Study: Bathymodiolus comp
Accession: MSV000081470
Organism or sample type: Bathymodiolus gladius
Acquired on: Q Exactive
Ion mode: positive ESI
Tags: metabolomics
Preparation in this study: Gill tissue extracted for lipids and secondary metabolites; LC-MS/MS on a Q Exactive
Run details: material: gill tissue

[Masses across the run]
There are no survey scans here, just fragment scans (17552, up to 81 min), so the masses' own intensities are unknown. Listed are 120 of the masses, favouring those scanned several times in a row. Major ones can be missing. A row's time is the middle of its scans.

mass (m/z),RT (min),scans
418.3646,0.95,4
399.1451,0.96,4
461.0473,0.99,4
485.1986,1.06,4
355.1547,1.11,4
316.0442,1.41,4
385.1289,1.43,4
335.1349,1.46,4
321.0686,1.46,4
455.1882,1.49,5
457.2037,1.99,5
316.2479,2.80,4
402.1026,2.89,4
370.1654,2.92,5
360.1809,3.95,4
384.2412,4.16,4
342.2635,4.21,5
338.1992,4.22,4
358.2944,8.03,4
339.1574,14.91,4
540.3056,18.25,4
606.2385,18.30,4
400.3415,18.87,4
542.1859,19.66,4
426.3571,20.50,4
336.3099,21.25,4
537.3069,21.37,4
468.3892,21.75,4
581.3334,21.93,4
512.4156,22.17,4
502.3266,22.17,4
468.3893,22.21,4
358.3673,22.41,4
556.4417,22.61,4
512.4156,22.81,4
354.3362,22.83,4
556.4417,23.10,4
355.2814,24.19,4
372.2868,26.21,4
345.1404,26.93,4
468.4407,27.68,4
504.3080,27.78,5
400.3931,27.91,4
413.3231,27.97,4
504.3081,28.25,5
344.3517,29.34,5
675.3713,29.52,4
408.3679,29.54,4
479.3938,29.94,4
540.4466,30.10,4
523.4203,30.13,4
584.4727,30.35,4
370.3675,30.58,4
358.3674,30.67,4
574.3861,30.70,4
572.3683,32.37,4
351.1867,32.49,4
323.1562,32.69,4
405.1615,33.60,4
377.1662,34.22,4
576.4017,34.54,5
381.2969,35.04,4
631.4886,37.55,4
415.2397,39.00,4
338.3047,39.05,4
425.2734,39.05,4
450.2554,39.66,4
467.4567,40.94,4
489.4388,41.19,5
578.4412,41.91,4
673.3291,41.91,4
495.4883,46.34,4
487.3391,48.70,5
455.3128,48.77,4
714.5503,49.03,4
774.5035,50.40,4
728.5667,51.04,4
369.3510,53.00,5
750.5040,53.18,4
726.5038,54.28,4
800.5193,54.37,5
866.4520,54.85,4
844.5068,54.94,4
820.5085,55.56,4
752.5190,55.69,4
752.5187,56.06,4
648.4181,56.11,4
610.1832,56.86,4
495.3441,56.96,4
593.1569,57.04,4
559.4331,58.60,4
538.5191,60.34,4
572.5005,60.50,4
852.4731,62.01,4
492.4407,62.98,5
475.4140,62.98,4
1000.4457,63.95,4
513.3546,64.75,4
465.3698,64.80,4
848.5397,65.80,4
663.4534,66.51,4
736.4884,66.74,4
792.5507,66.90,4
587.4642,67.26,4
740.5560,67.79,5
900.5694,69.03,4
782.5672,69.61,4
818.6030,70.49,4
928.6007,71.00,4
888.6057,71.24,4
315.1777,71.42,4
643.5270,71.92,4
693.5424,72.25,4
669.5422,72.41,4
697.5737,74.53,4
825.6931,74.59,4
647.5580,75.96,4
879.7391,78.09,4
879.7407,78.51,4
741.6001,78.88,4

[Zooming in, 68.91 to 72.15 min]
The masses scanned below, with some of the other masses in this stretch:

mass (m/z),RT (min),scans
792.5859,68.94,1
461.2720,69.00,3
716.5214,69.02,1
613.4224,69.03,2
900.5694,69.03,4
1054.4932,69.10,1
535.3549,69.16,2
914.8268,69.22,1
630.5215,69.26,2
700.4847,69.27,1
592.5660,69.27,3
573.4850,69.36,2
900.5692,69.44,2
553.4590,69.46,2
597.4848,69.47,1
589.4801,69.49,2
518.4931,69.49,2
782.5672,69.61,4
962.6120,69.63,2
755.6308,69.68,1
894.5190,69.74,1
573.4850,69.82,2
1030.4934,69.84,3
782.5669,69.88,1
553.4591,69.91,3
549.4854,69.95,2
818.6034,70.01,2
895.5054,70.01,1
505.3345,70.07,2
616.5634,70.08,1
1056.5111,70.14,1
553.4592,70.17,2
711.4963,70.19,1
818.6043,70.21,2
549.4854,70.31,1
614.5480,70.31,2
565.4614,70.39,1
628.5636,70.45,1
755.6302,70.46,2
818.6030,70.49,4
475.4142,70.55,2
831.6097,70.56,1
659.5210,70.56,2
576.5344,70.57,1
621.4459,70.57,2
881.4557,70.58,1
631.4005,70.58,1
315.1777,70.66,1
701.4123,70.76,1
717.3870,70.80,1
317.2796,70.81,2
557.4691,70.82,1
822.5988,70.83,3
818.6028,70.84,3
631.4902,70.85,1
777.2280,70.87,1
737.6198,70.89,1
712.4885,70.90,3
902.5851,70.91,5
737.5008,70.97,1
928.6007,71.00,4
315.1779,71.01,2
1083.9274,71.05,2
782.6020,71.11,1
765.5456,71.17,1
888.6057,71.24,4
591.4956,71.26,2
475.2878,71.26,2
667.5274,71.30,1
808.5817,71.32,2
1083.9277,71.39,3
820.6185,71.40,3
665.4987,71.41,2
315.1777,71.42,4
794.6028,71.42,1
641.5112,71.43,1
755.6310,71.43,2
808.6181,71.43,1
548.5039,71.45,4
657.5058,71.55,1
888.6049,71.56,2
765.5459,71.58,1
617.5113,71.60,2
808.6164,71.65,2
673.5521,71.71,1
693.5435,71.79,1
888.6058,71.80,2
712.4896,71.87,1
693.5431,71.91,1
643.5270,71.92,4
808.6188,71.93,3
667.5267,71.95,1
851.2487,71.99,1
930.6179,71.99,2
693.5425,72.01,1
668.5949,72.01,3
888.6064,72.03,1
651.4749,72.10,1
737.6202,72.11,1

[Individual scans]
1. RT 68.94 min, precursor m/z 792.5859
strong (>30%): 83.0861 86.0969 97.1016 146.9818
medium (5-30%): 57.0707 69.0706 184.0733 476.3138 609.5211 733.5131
Mass differences fit C3H9N to 733.5131. Low-mass fragments fit 97.1016 C7H13+, 86.0969 C5H12N+, 83.0861 C6H11+, 69.0706 C5H9+. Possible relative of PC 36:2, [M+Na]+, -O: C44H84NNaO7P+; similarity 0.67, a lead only.

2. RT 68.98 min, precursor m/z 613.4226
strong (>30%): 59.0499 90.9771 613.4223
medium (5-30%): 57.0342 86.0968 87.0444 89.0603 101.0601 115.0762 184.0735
Low-mass fragments fit 115.0762 C6H11O2+, 101.0601 C5H9O2+, 89.0603 C4H9O2+, 87.0444 C4H7O2+, 86.0968 C5H12N+.

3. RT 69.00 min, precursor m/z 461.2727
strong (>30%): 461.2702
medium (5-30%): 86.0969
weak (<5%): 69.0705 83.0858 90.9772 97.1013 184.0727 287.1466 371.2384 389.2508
Low-mass fragments fit 97.1013 C7H13+, 86.0969 C5H12N+, 83.0858 C6H11+, 69.0705 C5H9+.

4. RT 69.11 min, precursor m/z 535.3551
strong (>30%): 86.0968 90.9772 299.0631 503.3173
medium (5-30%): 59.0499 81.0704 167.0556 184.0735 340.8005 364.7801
Low-mass fragments fit 86.0968 C5H12N+, 81.0704 C6H9+, 59.0499 C3H7O+.

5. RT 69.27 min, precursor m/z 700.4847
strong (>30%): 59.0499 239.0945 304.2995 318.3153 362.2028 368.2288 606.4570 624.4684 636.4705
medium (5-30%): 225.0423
Mass differences fit CH2O2 + H2O to 636.4705.

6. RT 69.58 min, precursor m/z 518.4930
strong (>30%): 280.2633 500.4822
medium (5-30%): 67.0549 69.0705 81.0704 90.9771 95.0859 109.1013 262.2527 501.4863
The ion is C34H64NO2+.

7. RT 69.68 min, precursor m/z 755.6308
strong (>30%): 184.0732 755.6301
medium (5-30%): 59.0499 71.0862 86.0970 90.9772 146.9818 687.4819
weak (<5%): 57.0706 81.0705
Low-mass fragments fit 86.0970 C5H12N+, 81.0705 C6H9+, 71.0862 C5H11+.

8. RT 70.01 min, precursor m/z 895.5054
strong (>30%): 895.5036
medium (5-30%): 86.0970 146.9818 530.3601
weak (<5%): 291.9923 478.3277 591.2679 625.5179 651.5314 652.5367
Low-mass fragments fit 86.0970 C5H12N+.

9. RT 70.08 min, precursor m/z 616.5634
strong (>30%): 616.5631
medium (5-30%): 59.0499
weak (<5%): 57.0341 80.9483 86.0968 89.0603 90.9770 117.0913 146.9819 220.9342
Low-mass fragments fit 117.0913 C6H13O2+, 89.0603 C4H9O2+, 86.0968 C5H12N+, 59.0499 C3H7O+, 57.0341 C3H5O+.

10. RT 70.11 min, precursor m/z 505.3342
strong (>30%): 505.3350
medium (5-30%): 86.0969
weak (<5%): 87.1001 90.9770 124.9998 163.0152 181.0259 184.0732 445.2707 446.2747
Low-mass fragments fit 86.0969 C5H12N+.

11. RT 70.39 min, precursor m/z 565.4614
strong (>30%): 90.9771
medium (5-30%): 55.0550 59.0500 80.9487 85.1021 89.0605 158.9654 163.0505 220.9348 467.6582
Low-mass fragments fit 89.0605 C4H9O2+.

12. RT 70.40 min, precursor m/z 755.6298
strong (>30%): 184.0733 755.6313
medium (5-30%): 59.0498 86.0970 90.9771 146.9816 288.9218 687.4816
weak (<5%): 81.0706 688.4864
Low-mass fragments fit 86.0970 C5H12N+, 81.0706 C6H9+, 59.0498 C3H7O+.

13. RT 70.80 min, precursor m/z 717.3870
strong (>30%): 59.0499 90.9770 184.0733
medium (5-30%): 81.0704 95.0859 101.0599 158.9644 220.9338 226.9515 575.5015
Low-mass fragments fit 101.0599 C5H9O2+, 95.0859 C7H11+, 81.0704 C6H9+.

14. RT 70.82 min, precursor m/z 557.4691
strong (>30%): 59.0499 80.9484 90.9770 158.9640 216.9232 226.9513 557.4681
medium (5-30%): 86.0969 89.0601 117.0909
Low-mass fragments fit 117.0909 C6H13O2+, 89.0601 C4H9O2+, 86.0969 C5H12N+.

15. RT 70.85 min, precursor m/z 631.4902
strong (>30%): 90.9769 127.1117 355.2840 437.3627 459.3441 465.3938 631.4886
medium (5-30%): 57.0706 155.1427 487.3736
Low-mass fragments fit 127.1117 C8H15O+.

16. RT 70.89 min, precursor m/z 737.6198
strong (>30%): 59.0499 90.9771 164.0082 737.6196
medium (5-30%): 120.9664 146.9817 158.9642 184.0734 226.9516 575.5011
No confident match or formula.

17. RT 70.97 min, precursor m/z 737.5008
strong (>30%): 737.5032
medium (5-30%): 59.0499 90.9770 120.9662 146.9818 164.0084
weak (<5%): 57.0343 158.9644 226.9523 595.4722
No confident match or formula.

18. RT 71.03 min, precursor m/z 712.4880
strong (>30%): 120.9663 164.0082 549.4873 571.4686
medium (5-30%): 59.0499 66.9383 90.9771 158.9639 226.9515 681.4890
Ion C37H72NNaO8P+, likely [M+Na]+ of C37H72NO8P; structure open.

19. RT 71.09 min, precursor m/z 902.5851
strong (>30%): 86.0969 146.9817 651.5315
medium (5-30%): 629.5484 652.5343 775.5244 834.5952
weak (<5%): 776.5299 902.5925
Tentative composition C49H86NNaO10P+. This ion alone may not settle the call.

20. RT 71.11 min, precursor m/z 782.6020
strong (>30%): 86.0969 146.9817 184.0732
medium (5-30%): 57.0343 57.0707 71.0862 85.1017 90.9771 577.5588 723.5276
Low-mass fragments fit 86.0969 C5H12N+, 85.1017 C6H13+, 71.0862 C5H11+.

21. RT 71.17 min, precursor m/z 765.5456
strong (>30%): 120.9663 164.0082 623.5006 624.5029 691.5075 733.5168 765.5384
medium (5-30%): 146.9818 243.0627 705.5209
No confident match or formula.

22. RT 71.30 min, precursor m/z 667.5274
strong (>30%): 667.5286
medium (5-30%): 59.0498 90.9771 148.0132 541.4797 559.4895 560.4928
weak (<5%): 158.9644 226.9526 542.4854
Tentative composition C41H72NaO5+.

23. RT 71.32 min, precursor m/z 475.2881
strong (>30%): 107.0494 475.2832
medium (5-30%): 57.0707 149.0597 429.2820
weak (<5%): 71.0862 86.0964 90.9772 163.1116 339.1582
Low-mass fragments fit 107.0494 C7H7O+, 86.0964 C5H12N+, 71.0862 C5H11+. Tentative formulas, best first: C28H43O4S+ 0.20.

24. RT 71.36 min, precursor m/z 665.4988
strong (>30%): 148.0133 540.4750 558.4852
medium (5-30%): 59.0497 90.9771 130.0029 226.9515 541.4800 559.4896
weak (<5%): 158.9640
Ion C36H71N2NaO5P+, likely [M+Na]+ of C36H71N2O5P; structure open. This ion alone may not settle the call.

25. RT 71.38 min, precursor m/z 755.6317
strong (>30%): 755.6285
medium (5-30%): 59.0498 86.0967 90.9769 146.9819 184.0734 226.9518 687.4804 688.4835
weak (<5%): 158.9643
Low-mass fragments fit 86.0967 C5H12N+, 59.0498 C3H7O+.

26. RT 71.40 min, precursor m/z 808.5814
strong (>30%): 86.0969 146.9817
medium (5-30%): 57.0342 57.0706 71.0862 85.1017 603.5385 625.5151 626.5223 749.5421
Ion C44H84NNaO8P+, likely [M+Na]+ of C44H84NO8P; structure open. Class: Glycerophospholipids.

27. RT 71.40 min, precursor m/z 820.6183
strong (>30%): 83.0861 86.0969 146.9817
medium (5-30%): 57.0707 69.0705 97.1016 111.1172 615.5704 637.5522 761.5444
Tentatively the lipid PC O-38:3 (C46H88NO7P, [M+Na]+).

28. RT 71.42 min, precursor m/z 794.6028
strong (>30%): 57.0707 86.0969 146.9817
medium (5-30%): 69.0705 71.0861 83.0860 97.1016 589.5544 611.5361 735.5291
Low-mass fragments fit 97.1016 C7H13+, 86.0969 C5H12N+, 83.0860 C6H11+, 71.0861 C5H11+, 69.0705 C5H9+.

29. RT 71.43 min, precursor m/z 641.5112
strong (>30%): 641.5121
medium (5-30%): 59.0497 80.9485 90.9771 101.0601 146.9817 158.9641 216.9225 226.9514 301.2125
The ion is C39H70NaO5+. This scan alone may not settle the call.

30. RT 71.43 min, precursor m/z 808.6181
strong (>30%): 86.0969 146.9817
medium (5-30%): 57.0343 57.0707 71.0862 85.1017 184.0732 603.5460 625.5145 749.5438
Tentative composition C45H88NNaO7P+.

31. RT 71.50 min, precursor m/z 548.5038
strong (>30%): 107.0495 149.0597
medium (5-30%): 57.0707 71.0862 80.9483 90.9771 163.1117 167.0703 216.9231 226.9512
[M+NH4]+ of C35H62O3; probably Irganox 1076, CCCCCCCCCCCCCCCCCCOC(=O)CCc1cc(C(C)(C)C)c(O)c(C(C)(C)C)c1 or a near isomer.

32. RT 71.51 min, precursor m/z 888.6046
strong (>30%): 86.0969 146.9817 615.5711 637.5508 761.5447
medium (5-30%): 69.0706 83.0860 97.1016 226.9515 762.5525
Low-mass fragments fit 97.1016 C7H13+, 86.0969 C5H12N+, 83.0860 C6H11+, 69.0706 C5H9+.

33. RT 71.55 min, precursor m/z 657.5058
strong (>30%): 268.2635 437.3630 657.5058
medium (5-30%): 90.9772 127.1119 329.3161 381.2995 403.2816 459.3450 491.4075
Low-mass fragments fit 127.1119 C8H15O+.

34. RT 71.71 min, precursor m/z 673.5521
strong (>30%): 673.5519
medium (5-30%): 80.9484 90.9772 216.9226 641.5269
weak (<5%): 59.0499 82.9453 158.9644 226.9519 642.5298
Reads as inorganic or metal-containing ion.

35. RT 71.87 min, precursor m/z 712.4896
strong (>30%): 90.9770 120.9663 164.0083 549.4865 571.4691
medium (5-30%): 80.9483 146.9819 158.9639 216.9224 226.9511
Ion C37H72NNaO8P+, likely [M+Na]+ of C37H72NO8P; structure open.

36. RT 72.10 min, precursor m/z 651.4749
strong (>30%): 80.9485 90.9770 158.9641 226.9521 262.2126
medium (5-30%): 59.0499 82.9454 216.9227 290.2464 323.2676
No annotation.

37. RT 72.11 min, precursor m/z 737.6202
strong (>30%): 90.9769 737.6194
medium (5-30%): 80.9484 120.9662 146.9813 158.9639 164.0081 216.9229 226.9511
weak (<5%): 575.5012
Unknown.

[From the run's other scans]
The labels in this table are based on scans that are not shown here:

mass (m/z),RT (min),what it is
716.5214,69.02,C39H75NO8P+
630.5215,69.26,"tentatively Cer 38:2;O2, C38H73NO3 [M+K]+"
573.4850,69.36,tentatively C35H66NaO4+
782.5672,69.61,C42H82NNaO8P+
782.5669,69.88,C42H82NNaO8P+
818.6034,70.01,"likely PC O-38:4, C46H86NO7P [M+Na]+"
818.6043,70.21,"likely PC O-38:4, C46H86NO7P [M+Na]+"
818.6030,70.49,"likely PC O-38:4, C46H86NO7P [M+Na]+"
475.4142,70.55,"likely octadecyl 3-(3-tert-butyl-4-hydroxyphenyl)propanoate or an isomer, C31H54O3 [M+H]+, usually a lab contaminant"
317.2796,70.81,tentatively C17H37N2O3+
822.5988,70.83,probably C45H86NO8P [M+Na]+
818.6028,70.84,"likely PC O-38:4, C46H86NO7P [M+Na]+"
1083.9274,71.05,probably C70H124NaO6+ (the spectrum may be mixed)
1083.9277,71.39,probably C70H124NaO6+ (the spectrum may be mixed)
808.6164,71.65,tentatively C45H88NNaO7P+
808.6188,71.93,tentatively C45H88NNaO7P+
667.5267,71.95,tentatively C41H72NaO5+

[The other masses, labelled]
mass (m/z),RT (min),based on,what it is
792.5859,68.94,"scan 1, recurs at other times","unassigned (perhaps background, or a peak's tail)"
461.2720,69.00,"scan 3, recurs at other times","unassigned (perhaps background, or a peak's tail)"
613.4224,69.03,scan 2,unassigned
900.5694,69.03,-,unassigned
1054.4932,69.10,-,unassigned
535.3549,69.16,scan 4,unassigned
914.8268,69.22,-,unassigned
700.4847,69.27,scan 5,unassigned
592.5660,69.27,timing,probably [M+H]+ of the molecule that gives 630.5215 (tentatively Cer 38:2;O2)
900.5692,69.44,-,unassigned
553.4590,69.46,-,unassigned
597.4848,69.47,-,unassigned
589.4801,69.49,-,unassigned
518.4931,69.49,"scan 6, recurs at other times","C34H64NO2+ (perhaps background, or a peak's tail)"
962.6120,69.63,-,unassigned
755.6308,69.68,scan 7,unassigned
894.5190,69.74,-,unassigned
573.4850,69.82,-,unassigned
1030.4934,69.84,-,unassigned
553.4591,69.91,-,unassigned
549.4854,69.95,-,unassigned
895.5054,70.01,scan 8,unassigned
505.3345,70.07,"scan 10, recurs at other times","unassigned (perhaps background, or a peak's tail)"
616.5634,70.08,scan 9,unassigned
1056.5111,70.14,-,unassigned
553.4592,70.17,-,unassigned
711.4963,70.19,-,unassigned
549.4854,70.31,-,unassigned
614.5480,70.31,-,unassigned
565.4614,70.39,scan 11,unassigned
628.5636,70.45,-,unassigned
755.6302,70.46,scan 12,unassigned
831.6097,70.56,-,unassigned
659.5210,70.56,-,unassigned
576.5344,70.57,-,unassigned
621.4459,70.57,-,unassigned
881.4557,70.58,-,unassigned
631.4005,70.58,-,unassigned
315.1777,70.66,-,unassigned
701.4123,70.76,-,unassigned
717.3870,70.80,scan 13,unassigned
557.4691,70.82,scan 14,unassigned
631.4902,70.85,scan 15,unassigned
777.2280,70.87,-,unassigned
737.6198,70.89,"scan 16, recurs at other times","unassigned (perhaps background, or a peak's tail)"
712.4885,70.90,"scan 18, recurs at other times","probably C37H72NO8P [M+Na]+ (perhaps background, or a peak's tail)"
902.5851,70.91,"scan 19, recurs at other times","tentatively C49H86NNaO10P+ (perhaps background, or a peak's tail)"
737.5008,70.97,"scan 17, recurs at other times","unassigned (perhaps background, or a peak's tail)"
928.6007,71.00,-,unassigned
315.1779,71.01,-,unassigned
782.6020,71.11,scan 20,unassigned
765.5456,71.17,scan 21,unassigned
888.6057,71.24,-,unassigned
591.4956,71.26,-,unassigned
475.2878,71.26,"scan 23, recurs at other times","unassigned (perhaps background, or a peak's tail)"
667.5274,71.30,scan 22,tentatively C41H72NaO5+
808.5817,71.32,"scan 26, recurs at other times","probably C44H84NO8P [M+Na]+ (perhaps background, or a peak's tail)"
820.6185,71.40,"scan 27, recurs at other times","tentatively PC O-38:3, C46H88NO7P [M+Na]+ (perhaps background, or a peak's tail)"
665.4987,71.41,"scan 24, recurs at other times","probably C36H71N2O5P [M+Na]+ (perhaps background, or a peak's tail)"
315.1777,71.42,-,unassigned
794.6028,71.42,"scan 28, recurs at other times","unassigned (perhaps background, or a peak's tail)"
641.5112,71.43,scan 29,probably C39H70NaO5+
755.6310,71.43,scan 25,unassigned
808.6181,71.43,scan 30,tentatively C45H88NNaO7P+
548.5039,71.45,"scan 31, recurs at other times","likely Irganox 1076 or an isomer, C35H62O3 [M+NH4]+, usually a lab contaminant (perhaps background, or a peak's tail)"
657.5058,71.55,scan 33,unassigned
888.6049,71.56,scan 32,unassigned
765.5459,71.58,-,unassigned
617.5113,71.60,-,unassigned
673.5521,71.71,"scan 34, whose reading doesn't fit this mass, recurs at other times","unassigned (perhaps background, or a peak's tail)"
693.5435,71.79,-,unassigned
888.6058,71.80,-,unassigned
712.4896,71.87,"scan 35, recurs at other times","probably C37H72NO8P [M+Na]+ (perhaps background, or a peak's tail)"
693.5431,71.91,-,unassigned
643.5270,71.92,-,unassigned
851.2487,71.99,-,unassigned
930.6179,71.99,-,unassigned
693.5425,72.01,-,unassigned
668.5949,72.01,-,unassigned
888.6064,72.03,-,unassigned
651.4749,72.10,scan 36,unassigned
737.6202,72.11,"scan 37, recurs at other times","unassigned (perhaps background, or a peak's tail)"

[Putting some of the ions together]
- At 69.26 min, 2 masses probably come from one molecule, tentatively Cer 38:2;O2 (C38H73NO3): 630.5215 [M+K]+ and 592.5660 [M+H]+.